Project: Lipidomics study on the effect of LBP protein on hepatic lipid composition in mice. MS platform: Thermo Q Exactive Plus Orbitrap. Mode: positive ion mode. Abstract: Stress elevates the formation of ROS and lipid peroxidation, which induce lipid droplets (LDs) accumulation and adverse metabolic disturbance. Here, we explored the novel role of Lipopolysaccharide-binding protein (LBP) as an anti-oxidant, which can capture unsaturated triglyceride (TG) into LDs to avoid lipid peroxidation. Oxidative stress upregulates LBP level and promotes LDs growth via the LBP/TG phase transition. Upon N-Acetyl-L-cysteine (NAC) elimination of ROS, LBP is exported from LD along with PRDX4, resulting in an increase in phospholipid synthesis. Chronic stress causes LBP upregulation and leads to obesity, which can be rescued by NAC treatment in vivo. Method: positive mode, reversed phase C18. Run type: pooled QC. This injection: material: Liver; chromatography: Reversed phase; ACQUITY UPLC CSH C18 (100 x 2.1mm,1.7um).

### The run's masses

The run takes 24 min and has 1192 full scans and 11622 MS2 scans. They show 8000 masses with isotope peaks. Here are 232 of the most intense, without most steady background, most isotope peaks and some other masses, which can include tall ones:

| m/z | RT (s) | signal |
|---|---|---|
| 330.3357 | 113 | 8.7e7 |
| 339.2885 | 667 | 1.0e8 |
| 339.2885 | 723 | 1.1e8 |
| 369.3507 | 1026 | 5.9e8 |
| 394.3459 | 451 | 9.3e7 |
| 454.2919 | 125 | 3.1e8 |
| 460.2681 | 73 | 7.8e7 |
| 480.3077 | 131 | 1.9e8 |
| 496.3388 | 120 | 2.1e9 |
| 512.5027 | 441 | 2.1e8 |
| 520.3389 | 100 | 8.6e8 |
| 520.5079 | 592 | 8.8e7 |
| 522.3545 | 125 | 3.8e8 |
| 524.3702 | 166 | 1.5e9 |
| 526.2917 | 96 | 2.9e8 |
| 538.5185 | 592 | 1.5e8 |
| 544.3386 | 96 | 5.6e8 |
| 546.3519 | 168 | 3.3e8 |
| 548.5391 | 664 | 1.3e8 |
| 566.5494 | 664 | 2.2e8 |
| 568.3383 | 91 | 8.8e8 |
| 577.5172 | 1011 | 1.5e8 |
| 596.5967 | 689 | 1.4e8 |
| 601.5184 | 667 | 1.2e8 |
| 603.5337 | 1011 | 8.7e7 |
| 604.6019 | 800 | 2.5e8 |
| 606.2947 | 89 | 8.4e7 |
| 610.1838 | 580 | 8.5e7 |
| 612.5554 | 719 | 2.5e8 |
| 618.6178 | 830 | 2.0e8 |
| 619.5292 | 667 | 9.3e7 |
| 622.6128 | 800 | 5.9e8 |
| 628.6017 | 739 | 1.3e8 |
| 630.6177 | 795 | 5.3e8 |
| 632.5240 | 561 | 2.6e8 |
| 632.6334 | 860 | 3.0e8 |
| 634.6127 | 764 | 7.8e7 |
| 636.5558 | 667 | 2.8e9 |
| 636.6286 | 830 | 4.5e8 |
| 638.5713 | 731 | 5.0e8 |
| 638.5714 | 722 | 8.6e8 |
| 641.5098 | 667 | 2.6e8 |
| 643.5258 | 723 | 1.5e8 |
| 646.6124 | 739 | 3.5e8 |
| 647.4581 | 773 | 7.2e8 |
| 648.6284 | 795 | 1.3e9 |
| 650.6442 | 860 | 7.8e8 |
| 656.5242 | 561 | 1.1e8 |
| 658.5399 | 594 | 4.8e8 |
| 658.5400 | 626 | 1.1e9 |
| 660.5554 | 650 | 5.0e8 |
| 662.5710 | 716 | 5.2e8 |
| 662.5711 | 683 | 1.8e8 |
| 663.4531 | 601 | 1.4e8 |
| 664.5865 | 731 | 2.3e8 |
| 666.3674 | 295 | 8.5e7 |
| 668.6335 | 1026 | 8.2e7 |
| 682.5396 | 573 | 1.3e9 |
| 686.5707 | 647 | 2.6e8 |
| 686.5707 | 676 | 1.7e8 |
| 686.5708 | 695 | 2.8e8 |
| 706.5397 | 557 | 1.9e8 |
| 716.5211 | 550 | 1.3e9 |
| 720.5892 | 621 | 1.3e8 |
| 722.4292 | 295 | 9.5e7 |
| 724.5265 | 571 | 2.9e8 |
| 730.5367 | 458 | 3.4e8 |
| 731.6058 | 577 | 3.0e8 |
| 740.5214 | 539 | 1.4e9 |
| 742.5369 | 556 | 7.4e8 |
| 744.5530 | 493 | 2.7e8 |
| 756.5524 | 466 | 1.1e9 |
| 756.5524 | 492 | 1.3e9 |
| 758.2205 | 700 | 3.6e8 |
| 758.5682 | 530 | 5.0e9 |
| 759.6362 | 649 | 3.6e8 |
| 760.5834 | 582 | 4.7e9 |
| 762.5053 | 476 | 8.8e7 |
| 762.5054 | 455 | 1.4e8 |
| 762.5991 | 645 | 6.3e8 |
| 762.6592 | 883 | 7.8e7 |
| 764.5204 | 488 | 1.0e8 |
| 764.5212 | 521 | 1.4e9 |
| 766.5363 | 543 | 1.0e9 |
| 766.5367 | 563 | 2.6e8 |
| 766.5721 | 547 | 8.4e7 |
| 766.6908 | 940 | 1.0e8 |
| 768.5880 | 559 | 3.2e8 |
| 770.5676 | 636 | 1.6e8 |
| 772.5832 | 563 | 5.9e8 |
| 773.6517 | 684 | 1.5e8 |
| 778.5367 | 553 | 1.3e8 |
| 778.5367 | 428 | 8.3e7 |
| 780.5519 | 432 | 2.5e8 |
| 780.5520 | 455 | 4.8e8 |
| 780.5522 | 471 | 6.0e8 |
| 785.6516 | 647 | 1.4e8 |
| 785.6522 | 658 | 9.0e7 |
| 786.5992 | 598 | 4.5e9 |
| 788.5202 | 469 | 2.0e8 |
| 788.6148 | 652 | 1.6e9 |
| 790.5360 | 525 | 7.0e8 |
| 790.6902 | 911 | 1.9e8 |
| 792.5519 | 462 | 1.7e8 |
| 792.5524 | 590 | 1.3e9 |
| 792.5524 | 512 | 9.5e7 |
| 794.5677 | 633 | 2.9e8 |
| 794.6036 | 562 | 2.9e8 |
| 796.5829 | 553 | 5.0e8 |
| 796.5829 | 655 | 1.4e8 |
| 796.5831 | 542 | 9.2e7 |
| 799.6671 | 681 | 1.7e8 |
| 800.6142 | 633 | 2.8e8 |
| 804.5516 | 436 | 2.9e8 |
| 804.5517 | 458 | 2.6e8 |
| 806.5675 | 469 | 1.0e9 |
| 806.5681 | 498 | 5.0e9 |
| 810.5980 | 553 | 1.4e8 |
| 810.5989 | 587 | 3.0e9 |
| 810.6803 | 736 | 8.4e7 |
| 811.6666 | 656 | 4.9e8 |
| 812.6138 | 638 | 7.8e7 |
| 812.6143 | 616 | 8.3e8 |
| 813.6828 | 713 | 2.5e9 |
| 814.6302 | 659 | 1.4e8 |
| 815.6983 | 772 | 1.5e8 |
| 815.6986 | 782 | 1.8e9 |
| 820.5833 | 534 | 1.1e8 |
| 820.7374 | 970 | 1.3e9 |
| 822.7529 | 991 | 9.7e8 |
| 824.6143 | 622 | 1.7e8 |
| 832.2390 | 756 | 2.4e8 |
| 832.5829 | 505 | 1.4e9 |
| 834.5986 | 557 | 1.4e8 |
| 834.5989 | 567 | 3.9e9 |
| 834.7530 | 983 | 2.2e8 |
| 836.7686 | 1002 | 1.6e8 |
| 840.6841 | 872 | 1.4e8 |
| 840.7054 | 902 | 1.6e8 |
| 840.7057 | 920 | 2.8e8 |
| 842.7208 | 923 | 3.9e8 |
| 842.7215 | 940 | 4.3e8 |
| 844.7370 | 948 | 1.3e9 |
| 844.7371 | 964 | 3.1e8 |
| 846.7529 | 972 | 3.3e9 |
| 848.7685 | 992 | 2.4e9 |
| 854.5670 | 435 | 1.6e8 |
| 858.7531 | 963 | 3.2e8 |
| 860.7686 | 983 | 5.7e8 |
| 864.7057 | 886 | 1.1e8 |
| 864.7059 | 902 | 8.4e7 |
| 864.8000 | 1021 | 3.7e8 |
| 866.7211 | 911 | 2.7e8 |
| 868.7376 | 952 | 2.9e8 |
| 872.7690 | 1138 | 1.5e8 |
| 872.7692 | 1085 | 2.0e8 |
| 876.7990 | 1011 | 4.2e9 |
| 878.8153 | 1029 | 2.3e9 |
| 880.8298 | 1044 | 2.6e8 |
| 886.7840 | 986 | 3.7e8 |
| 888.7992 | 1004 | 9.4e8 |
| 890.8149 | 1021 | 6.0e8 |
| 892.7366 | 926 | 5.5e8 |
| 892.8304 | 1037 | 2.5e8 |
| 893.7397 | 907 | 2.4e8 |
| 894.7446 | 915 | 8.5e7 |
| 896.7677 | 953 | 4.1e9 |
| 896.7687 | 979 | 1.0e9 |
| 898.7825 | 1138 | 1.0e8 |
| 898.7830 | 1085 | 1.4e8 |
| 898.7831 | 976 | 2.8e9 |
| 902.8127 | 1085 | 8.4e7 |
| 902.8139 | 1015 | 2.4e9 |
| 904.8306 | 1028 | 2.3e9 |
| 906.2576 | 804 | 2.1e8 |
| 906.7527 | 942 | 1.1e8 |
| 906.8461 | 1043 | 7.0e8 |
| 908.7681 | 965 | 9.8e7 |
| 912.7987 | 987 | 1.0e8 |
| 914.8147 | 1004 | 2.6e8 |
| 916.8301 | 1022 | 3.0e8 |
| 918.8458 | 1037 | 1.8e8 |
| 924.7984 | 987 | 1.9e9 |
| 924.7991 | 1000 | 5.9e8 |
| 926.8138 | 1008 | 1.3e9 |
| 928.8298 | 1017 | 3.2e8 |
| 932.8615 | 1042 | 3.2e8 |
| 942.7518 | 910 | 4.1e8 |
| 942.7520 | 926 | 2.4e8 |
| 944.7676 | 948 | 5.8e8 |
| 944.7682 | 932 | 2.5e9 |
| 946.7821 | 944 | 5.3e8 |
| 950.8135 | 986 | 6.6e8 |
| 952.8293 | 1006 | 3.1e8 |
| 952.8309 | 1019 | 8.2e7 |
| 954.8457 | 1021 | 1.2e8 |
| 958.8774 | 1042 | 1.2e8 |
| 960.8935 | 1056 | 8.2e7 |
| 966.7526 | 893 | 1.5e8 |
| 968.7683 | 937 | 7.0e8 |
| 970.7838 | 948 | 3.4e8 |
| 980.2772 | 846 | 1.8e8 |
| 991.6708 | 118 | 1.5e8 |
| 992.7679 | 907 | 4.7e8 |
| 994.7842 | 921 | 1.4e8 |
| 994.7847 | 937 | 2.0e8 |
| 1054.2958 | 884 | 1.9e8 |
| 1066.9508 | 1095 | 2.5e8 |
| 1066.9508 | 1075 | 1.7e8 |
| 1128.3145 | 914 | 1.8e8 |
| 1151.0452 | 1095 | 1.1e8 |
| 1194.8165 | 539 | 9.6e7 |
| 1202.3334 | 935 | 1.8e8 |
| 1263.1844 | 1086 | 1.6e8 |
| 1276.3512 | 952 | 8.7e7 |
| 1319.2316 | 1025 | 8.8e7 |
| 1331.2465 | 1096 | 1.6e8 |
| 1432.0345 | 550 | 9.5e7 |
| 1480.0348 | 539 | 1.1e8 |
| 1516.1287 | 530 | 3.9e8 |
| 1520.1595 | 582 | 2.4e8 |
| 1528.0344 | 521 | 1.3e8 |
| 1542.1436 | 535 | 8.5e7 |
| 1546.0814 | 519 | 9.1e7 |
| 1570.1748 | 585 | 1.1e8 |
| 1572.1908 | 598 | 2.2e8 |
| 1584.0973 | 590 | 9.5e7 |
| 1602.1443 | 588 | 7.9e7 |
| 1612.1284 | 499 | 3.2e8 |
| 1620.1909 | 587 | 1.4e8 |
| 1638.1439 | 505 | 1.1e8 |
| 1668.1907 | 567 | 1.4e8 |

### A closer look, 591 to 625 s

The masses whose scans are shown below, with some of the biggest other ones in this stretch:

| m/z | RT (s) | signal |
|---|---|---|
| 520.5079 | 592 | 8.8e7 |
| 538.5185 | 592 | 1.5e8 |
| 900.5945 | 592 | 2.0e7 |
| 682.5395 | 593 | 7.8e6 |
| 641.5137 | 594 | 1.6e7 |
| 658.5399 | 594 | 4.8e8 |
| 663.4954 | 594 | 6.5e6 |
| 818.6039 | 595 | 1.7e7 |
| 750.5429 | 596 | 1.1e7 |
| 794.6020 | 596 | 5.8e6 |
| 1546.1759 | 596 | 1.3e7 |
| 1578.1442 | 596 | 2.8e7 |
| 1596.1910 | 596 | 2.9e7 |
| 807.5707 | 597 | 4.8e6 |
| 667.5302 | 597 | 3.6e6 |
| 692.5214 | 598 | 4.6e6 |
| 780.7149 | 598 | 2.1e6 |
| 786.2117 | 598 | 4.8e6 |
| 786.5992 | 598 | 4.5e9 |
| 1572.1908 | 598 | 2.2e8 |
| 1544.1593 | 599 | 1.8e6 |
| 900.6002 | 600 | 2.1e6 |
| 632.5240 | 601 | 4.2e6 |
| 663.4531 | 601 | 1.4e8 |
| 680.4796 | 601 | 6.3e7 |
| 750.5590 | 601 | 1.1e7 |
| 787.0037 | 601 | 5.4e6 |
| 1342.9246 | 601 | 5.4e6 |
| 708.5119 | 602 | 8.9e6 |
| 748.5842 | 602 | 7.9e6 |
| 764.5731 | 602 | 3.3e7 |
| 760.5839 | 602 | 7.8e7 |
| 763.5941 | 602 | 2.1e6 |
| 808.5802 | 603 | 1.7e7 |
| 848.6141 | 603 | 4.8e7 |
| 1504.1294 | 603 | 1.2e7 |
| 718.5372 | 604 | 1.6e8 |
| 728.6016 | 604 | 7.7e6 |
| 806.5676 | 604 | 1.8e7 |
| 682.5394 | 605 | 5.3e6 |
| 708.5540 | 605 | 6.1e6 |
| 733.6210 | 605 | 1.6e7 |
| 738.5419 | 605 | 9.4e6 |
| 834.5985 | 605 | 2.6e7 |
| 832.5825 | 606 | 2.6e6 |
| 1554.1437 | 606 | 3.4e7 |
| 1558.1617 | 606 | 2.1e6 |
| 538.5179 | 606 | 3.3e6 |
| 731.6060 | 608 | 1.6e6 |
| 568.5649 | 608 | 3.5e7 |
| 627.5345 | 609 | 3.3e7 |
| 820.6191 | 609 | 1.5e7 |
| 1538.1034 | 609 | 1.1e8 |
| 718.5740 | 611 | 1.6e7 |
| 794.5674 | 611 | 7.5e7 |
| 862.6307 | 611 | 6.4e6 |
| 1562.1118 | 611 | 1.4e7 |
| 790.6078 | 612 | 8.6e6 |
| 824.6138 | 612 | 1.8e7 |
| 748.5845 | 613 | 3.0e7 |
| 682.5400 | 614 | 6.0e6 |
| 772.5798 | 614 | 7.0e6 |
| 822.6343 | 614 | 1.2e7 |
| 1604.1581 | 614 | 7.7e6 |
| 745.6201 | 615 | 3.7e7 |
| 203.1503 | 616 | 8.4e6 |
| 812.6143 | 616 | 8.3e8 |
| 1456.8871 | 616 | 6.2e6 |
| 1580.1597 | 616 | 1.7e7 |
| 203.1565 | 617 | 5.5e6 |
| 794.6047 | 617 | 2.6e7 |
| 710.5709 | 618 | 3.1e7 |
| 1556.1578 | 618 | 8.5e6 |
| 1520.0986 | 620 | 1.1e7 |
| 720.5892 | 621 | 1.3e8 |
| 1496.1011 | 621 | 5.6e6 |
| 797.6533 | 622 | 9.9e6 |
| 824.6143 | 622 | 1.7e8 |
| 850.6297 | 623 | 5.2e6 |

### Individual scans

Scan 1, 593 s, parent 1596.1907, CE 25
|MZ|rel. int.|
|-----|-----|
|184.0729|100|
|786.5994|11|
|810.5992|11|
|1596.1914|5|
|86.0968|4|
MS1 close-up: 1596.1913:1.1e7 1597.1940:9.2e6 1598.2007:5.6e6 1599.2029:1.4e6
Ion formula probably C90H169N2O16P2+.
Peak assignments:
184.0729 C5H15NO4P+
1596.1914 C90H169N2O16P2+ precursor

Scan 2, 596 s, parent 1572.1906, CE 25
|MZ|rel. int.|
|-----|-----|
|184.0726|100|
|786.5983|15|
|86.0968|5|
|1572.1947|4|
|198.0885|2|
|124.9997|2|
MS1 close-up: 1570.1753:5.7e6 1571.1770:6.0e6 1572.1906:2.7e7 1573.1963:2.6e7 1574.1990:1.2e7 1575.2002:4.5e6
[2M+H]+ of PC 36:2, C44H84NO8P. Another ion of the same compound would help confirm this. (p = 0.90).
Peak assignments:
86.0968 C5H12N+
1572.1947 C88H169N2O16P2+ precursor

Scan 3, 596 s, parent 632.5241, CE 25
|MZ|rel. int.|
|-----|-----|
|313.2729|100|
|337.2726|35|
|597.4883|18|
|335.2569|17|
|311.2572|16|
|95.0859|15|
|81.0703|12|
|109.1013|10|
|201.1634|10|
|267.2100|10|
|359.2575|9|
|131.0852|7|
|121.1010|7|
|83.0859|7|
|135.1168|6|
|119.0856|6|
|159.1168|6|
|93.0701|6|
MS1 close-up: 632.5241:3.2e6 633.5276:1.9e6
diacylglycerol; DG 36:5; C39H66O5; [M+NH4]+. Only the total of carbons and double bonds is known.
Peak assignments:
81.0703 C6H9+
83.0859 C6H11+
93.0701 C7H9+
95.0859 C7H11+
109.1013 C8H13+
119.0856 C9H11+
121.1010 C9H13+
131.0852 C10H11+
135.1168 C10H15+
159.1168 C12H15+
201.1634 C15H21+
311.2572 C19H35O3+
313.2729 C19H37O3+
359.2575 C23H35O3+
597.4883 C39H65O4+

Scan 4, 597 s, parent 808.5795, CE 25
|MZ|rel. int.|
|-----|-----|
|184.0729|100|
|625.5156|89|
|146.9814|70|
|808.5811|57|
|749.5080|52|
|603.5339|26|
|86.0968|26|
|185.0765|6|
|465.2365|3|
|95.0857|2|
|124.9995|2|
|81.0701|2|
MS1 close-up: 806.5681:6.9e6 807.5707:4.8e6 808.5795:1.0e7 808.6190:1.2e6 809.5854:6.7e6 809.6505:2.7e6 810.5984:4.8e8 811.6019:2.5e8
Ion formula probably C44H84NNaO8P+. (p = 0.77). Likely class: Glycerophospholipids.
Peak assignments:
86.0968 C5H12N+
146.9814 C2H5NaO4P+
749.5080 C41H75NaO8P+
808.5811 C44H84NNaO8P+ precursor

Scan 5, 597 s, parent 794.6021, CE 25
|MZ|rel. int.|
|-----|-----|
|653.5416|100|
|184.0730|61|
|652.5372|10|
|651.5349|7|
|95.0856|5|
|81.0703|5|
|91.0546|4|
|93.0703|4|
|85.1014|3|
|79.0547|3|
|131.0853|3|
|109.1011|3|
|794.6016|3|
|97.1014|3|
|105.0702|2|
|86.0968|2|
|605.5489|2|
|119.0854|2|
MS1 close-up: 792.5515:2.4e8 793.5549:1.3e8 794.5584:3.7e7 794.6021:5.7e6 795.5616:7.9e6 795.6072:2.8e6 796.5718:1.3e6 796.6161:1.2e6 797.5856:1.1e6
Likely formula C46H84NO7P ([M+H]+, ion C46H85NO7P+). (p = 0.78) Likely class: Glycerophospholipids. A better scan would help confirm this. The spectrum may be mixed.
Peak assignments:
81.0703 C6H9+
91.0546 C7H7+
95.0856 C7H11+
184.0730 C5H15NO4P+
794.6016 C46H85NO7P+ precursor

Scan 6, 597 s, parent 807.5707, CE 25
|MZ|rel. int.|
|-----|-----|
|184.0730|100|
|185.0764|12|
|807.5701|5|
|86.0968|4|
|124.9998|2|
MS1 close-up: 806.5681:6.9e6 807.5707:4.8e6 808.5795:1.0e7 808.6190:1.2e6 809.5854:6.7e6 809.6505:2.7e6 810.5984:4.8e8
Probably PC 38:6, C46H80NO8P, as [M+H]+. The selected precursor is its M+1 isotope peak. (p = 0.86)

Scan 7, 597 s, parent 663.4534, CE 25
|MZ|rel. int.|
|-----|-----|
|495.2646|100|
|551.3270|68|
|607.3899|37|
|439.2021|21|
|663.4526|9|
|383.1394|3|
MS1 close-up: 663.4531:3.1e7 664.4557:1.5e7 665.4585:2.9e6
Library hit: Tris(2,4-di-tert-butylphenyl)phosphate; C42H63O4P; [M+H]+; CC(C)(C)c1ccc(OP(=O)(Oc2ccc(C(C)(C)C)cc2C(C)(C)C)Oc2ccc(C(C)(C)C)cc2C(C)(C)C)c(C(C)(C)C)c1. Belongs to Organic acids and derivatives / Organic phosphoric acids and derivatives.
Peak assignments:
439.2021 C26H32O4P+
495.2646 C30H40O4P+
551.3270 C34H48O4P+
607.3899 C38H56O4P+
663.4526 C42H64O4P+ precursor

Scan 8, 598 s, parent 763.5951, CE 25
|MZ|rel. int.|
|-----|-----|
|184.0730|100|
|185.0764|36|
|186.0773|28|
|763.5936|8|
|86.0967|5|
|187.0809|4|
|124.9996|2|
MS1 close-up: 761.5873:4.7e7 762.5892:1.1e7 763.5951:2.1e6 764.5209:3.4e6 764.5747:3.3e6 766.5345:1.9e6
Ion formula probably C41H84N2O8P+. (p = 0.68).
Peak assignments:
86.0967 C5H12N+
184.0730 C5H15NO4P+
763.5936 C41H84N2O8P+ precursor

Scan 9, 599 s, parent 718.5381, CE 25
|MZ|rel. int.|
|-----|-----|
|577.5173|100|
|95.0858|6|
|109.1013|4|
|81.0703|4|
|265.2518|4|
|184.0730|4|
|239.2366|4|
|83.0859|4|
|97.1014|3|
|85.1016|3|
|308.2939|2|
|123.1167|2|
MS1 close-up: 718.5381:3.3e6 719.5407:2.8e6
Lipid: PE 34:1 (C39H76NO8P, [M+H]+). Sum composition; the individual chains are not resolved.
Peak assignments:
81.0703 C6H9+
95.0858 C7H11+
109.1013 C8H13+

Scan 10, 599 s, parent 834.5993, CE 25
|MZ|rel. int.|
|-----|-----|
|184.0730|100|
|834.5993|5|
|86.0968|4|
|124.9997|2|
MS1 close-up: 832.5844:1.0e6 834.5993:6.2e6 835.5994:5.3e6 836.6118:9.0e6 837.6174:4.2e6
Likely formula C48H84NO8P ([M+H]+, ion C48H85NO8P+). (p = 1.00). Likely class: Glycerophospholipids.
Peak assignments:
86.0968 C5H12N+
184.0730 C5H15NO4P+
834.5993 C48H85NO8P+ precursor

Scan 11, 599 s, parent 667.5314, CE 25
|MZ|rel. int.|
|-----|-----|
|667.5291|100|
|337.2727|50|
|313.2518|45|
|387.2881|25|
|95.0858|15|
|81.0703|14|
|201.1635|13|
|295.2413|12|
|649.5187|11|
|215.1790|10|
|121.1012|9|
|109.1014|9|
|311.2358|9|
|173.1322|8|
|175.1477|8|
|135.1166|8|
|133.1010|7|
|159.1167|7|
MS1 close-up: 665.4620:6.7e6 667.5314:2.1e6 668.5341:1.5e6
Ion formula probably C43H71O5+. (p = 0.87). Likely class: Glycerolipids.
Peak assignments:
81.0703 C6H9+
95.0858 C7H11+
109.1014 C8H13+
121.1012 C9H13+
133.1010 C10H13+
135.1166 C10H15+
159.1167 C12H15+
173.1322 C13H17+
175.1477 C13H19+
201.1635 C15H21+
215.1790 C16H23+
295.2413 C22H31+
313.2518 C22H33O+
649.5187 C43H69O4+
667.5291 C43H71O5+ precursor

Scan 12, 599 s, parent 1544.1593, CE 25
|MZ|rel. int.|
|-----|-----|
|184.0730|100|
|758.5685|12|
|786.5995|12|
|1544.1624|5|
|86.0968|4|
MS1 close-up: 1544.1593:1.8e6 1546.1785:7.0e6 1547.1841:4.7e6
Ion formula probably C86H165N2O16P2+.
Peak assignments:
184.0730 C5H15NO4P+
1544.1624 C86H165N2O16P2+ precursor

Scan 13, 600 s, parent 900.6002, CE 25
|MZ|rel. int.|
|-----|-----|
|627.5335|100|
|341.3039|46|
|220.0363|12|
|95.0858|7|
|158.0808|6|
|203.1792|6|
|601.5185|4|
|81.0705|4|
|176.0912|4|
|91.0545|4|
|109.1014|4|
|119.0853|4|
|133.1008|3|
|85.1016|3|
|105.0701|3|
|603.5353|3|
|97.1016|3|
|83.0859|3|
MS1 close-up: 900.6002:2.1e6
The ion is C48H87NO12P+. (p = 0.95). Likely class: Glycerophospholipids.
Peak assignments:
81.0705 C6H9+
95.0858 C7H11+
158.0808 C7H12NO3+
176.0912 C7H14NO4+
203.1792 C15H23+
220.0363 C11H8O5+•
601.5185 C39H69O4+
627.5335 C41H71O4+

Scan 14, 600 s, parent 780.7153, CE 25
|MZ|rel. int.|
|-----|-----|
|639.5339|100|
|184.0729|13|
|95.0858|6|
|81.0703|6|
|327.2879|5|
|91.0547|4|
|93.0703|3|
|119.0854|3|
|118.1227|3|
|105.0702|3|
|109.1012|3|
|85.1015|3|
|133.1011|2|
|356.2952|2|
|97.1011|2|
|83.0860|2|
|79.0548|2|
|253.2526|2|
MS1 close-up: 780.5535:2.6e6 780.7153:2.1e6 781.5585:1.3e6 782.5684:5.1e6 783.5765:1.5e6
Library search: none. Formula: undetermined. By mass alone: 95.0858 C7H11+, 81.0703 C6H9+. The spectrum may be mixed.

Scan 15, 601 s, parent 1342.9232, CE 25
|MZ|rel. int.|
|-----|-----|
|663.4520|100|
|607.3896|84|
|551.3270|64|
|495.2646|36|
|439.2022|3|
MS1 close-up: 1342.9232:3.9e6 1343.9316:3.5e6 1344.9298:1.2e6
Appears at about the same time as scan 7, and the two masses fit one molecule, C42H63O4P, as [M+H]+ there and [2M+NH4]+ here. The ion is then C84H130NO8P2+.

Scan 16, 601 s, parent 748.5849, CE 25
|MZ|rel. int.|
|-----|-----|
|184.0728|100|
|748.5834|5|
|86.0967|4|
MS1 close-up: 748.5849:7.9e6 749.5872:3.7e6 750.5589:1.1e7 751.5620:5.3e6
Likely formula C41H82NO8P ([M+H]+, ion C41H83NO8P+). (p = 0.99). Likely class: Glycerophospholipids.
Peak assignments:
184.0728 C5H15NO4P+
748.5834 C41H83NO8P+ precursor

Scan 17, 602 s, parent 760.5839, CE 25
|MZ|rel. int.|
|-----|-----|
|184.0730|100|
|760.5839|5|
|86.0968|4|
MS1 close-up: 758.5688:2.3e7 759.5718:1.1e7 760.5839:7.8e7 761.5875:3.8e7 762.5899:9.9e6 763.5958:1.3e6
Likely formula C42H82NO8P ([M+H]+, ion C42H83NO8P+). (p = 0.94). Likely class: Glycerophospholipids.
Peak assignments:
184.0730 C5H15NO4P+
760.5839 C42H83NO8P+ precursor

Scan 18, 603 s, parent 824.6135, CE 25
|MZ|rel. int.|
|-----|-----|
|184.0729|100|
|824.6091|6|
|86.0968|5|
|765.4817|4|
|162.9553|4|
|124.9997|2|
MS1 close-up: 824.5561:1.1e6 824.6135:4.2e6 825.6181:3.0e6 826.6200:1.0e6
The ion is C47H87NO8P+. (p = 0.99). Likely class: Glycerophospholipids.
Peak assignments:
86.0968 C5H12N+
184.0729 C5H15NO4P+
824.6091 C47H87NO8P+ precursor

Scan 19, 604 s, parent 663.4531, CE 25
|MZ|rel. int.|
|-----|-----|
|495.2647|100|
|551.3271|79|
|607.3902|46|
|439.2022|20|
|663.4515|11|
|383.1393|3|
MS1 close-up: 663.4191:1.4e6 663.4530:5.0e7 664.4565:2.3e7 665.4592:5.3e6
[M+H]+ of Tris(2,4-di-tert-butylphenyl)phosphate (C42H63O4P); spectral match. CC(C)(C)c1ccc(OP(=O)(Oc2ccc(C(C)(C)C)cc2C(C)(C)C)Oc2ccc(C(C)(C)C)cc2C(C)(C)C)c(C(C)(C)C)c1. Class: Organic acids and derivatives / Organic phosphoric acids and derivatives.
Peak assignments:
439.2022 C26H32O4P+
495.2647 C30H40O4P+
551.3271 C34H48O4P+
607.3902 C38H56O4P+
663.4515 C42H64O4P+ precursor

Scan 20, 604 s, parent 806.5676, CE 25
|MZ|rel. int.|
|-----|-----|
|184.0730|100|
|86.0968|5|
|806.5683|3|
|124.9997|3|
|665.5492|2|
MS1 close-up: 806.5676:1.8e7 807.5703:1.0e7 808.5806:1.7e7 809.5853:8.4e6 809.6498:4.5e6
[M+H]+ of PC 38:6, C46H80NO8P. (p = 0.97).
Peak assignments:
86.0968 C5H12N+
184.0730 C5H15NO4P+
806.5683 C46H81NO8P+ precursor

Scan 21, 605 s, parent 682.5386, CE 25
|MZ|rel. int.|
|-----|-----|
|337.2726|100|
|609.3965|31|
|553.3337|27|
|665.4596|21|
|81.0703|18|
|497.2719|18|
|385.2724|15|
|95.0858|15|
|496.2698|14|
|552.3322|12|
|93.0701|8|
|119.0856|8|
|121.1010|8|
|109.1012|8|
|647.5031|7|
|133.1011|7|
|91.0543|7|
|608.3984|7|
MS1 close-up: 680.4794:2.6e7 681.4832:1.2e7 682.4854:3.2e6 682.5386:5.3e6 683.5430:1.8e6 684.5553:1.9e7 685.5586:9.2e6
diacylglycerol; DG 18:2_22:6; C43H68O5; [M+NH4]+. Chain lengths come from the fragments; sn-positions and double-bond positions are open.
Peak assignments:
81.0703 C6H9+
91.0543 C7H7+
93.0701 C7H9+
95.0858 C7H11+
109.1012 C8H13+
119.0856 C9H11+
121.1010 C9H13+
133.1011 C10H13+
647.5031 C43H67O4+

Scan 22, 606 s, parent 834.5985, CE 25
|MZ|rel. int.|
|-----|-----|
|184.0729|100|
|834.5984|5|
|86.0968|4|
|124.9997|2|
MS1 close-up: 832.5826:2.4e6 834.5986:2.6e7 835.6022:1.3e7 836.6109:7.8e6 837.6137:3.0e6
Likely formula C48H84NO8P ([M+H]+, ion C48H85NO8P+). (p = 1.00). Likely class: Glycerophospholipids.
Peak assignments:
86.0968 C5H12N+
184.0729 C5H15NO4P+
834.5984 C48H85NO8P+ precursor

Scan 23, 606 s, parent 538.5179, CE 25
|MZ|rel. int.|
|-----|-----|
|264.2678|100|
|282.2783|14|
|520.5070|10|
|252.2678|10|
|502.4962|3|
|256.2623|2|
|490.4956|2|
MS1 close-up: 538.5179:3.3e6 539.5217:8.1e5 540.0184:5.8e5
Cer 18:1;O2/16:0, C34H67NO3, [M+H]+; ceramide by its class-specific fragments.

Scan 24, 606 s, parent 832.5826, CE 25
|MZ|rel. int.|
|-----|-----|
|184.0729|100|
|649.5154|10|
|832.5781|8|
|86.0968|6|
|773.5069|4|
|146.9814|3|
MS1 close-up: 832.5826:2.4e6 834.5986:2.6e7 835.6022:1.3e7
The ion is C46H84NNaO8P+. (p = 0.97). Likely class: Glycerophospholipids. Another ion of the same compound would help confirm this.
Peak assignments:
86.0968 C5H12N+
832.5781 C46H84NNaO8P+ precursor

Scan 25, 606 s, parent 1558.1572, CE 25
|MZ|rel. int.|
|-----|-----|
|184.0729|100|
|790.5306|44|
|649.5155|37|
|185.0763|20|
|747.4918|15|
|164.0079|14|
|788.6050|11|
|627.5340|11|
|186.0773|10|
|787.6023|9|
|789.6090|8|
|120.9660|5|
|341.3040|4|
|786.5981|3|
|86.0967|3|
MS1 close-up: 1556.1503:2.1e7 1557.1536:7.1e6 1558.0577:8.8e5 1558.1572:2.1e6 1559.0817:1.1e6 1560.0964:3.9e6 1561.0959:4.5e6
Ion formula probably C88H164N2NaO14P2+. Another ion of the same compound would help confirm this.

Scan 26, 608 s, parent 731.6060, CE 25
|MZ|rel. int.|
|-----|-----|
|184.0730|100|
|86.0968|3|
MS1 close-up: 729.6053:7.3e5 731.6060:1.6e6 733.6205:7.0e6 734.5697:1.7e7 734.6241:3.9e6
The ion is C41H84N2O6P+. (p = 1.00). Likely class: Sphingolipids.
Peak assignments:
184.0730 C5H15NO4P+

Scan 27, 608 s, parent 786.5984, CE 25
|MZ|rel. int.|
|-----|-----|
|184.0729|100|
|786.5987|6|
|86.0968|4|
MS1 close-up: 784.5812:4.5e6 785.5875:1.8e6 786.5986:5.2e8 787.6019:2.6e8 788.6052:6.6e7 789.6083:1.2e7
This mass peaks at the same time as that of scan 2, and the two masses fit one molecule, C44H84NO8P, as [2M+H]+ there and [M+H]+ here. That would make the ion C44H85NO8P+.
Peak assignments:
86.0968 C5H12N+
184.0729 C5H15NO4P+
786.5987 C44H85NO8P+ precursor

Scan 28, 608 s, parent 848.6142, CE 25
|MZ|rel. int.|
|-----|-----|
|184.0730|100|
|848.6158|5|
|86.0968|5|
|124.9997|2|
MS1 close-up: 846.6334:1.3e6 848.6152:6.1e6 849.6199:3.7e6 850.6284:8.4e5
Likely formula C49H86NO8P ([M+H]+, ion C49H87NO8P+). (p = 0.97). Likely class: Glycerophospholipids.
Peak assignments:
86.0968 C5H12N+
184.0730 C5H15NO4P+
848.6158 C49H87NO8P+ precursor

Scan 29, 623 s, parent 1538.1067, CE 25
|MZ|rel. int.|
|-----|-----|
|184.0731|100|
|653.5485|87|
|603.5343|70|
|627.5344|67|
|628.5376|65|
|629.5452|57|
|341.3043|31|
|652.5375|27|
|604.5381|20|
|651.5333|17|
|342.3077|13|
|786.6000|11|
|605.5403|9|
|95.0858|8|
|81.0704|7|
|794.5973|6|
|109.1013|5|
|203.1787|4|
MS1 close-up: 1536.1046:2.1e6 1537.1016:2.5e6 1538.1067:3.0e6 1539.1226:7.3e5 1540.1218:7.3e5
The ion is C84H160N2NaO16P2+. Another ion of the same compound would help confirm this. Much of the strong signal is not assigned to this ion.

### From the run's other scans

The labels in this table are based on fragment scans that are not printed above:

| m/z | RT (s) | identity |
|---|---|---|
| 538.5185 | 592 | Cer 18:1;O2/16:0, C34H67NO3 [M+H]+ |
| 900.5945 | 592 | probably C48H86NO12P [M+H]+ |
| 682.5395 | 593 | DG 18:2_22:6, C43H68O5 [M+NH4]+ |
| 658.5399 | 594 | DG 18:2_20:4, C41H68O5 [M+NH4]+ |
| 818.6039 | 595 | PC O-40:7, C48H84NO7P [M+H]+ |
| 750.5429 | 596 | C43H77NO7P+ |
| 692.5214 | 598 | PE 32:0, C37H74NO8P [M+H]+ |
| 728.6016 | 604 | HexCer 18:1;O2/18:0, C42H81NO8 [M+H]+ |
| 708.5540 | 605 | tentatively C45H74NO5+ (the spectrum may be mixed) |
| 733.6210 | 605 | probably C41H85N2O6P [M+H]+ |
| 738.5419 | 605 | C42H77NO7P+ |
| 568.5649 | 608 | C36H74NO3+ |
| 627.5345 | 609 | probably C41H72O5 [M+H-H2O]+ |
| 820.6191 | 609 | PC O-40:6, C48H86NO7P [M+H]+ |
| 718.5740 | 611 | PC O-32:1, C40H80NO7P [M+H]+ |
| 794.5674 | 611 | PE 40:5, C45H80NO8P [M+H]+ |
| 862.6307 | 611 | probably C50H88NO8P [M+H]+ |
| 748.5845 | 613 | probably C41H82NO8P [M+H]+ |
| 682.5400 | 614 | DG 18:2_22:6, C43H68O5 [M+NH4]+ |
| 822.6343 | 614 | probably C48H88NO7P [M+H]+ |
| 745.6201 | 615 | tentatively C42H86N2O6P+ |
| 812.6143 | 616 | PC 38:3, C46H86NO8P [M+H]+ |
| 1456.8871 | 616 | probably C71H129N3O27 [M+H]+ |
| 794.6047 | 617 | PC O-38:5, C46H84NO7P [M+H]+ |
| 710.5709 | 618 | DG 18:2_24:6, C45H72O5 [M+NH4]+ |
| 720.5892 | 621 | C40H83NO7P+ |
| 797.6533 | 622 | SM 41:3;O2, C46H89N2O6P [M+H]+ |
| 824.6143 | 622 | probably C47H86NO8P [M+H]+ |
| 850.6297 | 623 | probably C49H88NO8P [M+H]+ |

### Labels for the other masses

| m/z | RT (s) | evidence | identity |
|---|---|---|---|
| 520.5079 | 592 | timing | probably [M+H-H2O]+ of the molecule that gives 538.5185 (Cer 18:1;O2/16:0) |
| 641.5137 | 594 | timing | probably [M+H]+ of the molecule that gives 658.5399 (DG 18:2_20:4) |
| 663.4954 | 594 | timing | probably [M+Na]+ of the molecule that gives 658.5399 (DG 18:2_20:4) |
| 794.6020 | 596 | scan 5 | probably C46H84NO7P [M+H]+ (the spectrum may be mixed) |
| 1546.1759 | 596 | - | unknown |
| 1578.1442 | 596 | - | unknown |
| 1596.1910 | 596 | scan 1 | tentatively C90H169N2O16P2+ |
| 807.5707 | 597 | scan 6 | perhaps an isotope peak of C46H81NO8P+ |
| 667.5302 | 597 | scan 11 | tentatively C43H71O5+ |
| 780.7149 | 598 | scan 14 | unknown |
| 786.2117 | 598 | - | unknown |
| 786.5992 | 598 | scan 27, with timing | probably [M+H]+ of the molecule that gives 1572.1908 (likely PC 36:2) |
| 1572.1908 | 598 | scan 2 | likely PC 36:2, C44H84NO8P [2M+H]+ |
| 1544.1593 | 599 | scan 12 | tentatively C86H165N2O16P2+ |
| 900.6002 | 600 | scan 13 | C48H87NO12P+ |
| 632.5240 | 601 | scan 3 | DG 36:5, C39H66O5 [M+NH4]+ |
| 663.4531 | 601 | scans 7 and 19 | putatively Tris(2,4-di-tert-butylphenyl)phosphate, C42H63O4P [M+H]+, usually a lab contaminant |
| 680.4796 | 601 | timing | probably [M+NH4]+ of the molecule that gives 663.4531 (putatively Tris(2,4-di-tert-butylphenyl)phosphate), usually a lab contaminant |
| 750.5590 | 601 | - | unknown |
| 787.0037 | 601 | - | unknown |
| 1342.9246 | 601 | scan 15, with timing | probably [2M+NH4]+ of the molecule that gives 663.4531 (putatively Tris(2,4-di-tert-butylphenyl)phosphate), usually a lab contaminant |
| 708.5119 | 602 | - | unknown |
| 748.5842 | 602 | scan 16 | probably C41H82NO8P [M+H]+ |
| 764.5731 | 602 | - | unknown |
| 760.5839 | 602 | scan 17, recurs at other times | probably C42H82NO8P [M+H]+ (perhaps background, or a peak's tail) |
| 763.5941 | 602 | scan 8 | tentatively C41H84N2O8P+ |
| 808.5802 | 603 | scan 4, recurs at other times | tentatively C44H84NNaO8P+ (perhaps background, or a peak's tail) |
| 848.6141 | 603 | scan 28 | probably C49H86NO8P [M+H]+ |
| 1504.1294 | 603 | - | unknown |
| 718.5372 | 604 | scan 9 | PE 34:1, C39H76NO8P [M+H]+ |
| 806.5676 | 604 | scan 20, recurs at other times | PC 38:6, C46H80NO8P [M+H]+ (perhaps background, or a peak's tail) |
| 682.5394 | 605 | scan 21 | DG 18:2_22:6, C43H68O5 [M+NH4]+ |
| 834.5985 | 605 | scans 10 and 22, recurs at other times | probably C48H84NO8P [M+H]+ (perhaps background, or a peak's tail) |
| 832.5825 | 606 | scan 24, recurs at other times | probably C46H84NNaO8P+ (perhaps background, or a peak's tail) |
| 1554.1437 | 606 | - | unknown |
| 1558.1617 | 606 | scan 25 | tentatively C88H164N2NaO14P2+ |
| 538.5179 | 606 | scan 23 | Cer 18:1;O2/16:0, C34H67NO3 [M+H]+ |
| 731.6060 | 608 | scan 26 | C41H84N2O6P+ |
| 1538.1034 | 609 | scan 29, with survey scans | probably an isotope peak of 1536.0967, and not the ion that its scan alone suggests |
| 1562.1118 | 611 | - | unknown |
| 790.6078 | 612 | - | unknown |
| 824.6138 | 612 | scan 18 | C47H87NO8P+ |
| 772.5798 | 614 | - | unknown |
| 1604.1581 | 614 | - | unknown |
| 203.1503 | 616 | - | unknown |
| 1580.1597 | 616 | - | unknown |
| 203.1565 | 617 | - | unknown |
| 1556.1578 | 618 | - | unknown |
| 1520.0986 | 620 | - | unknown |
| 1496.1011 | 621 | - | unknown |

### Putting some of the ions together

- At 592 s, 2 masses probably come from one molecule, Cer 18:1;O2/16:0 (C34H67NO3): 538.5185 [M+H]+ and 520.5079 [M+H-H2O]+.
- At 594 s, 3 masses probably come from one molecule, DG 18:2_20:4 (C41H68O5): 658.5399 [M+NH4]+, 641.5137 [M+H]+ and 663.4954 [M+Na]+.
- At 598 s, 2 masses probably come from one molecule, likely PC 36:2 (C44H84NO8P): 1572.1908 [2M+H]+ and 786.5992 [M+H]+.
- At 601 s, 3 masses probably come from one molecule, putatively Tris(2,4-di-tert-butylphenyl)phosphate (C42H63O4P), usually a lab contaminant: 663.4531 [M+H]+, 680.4796 [M+NH4]+ and 1342.9246 [2M+NH4]+.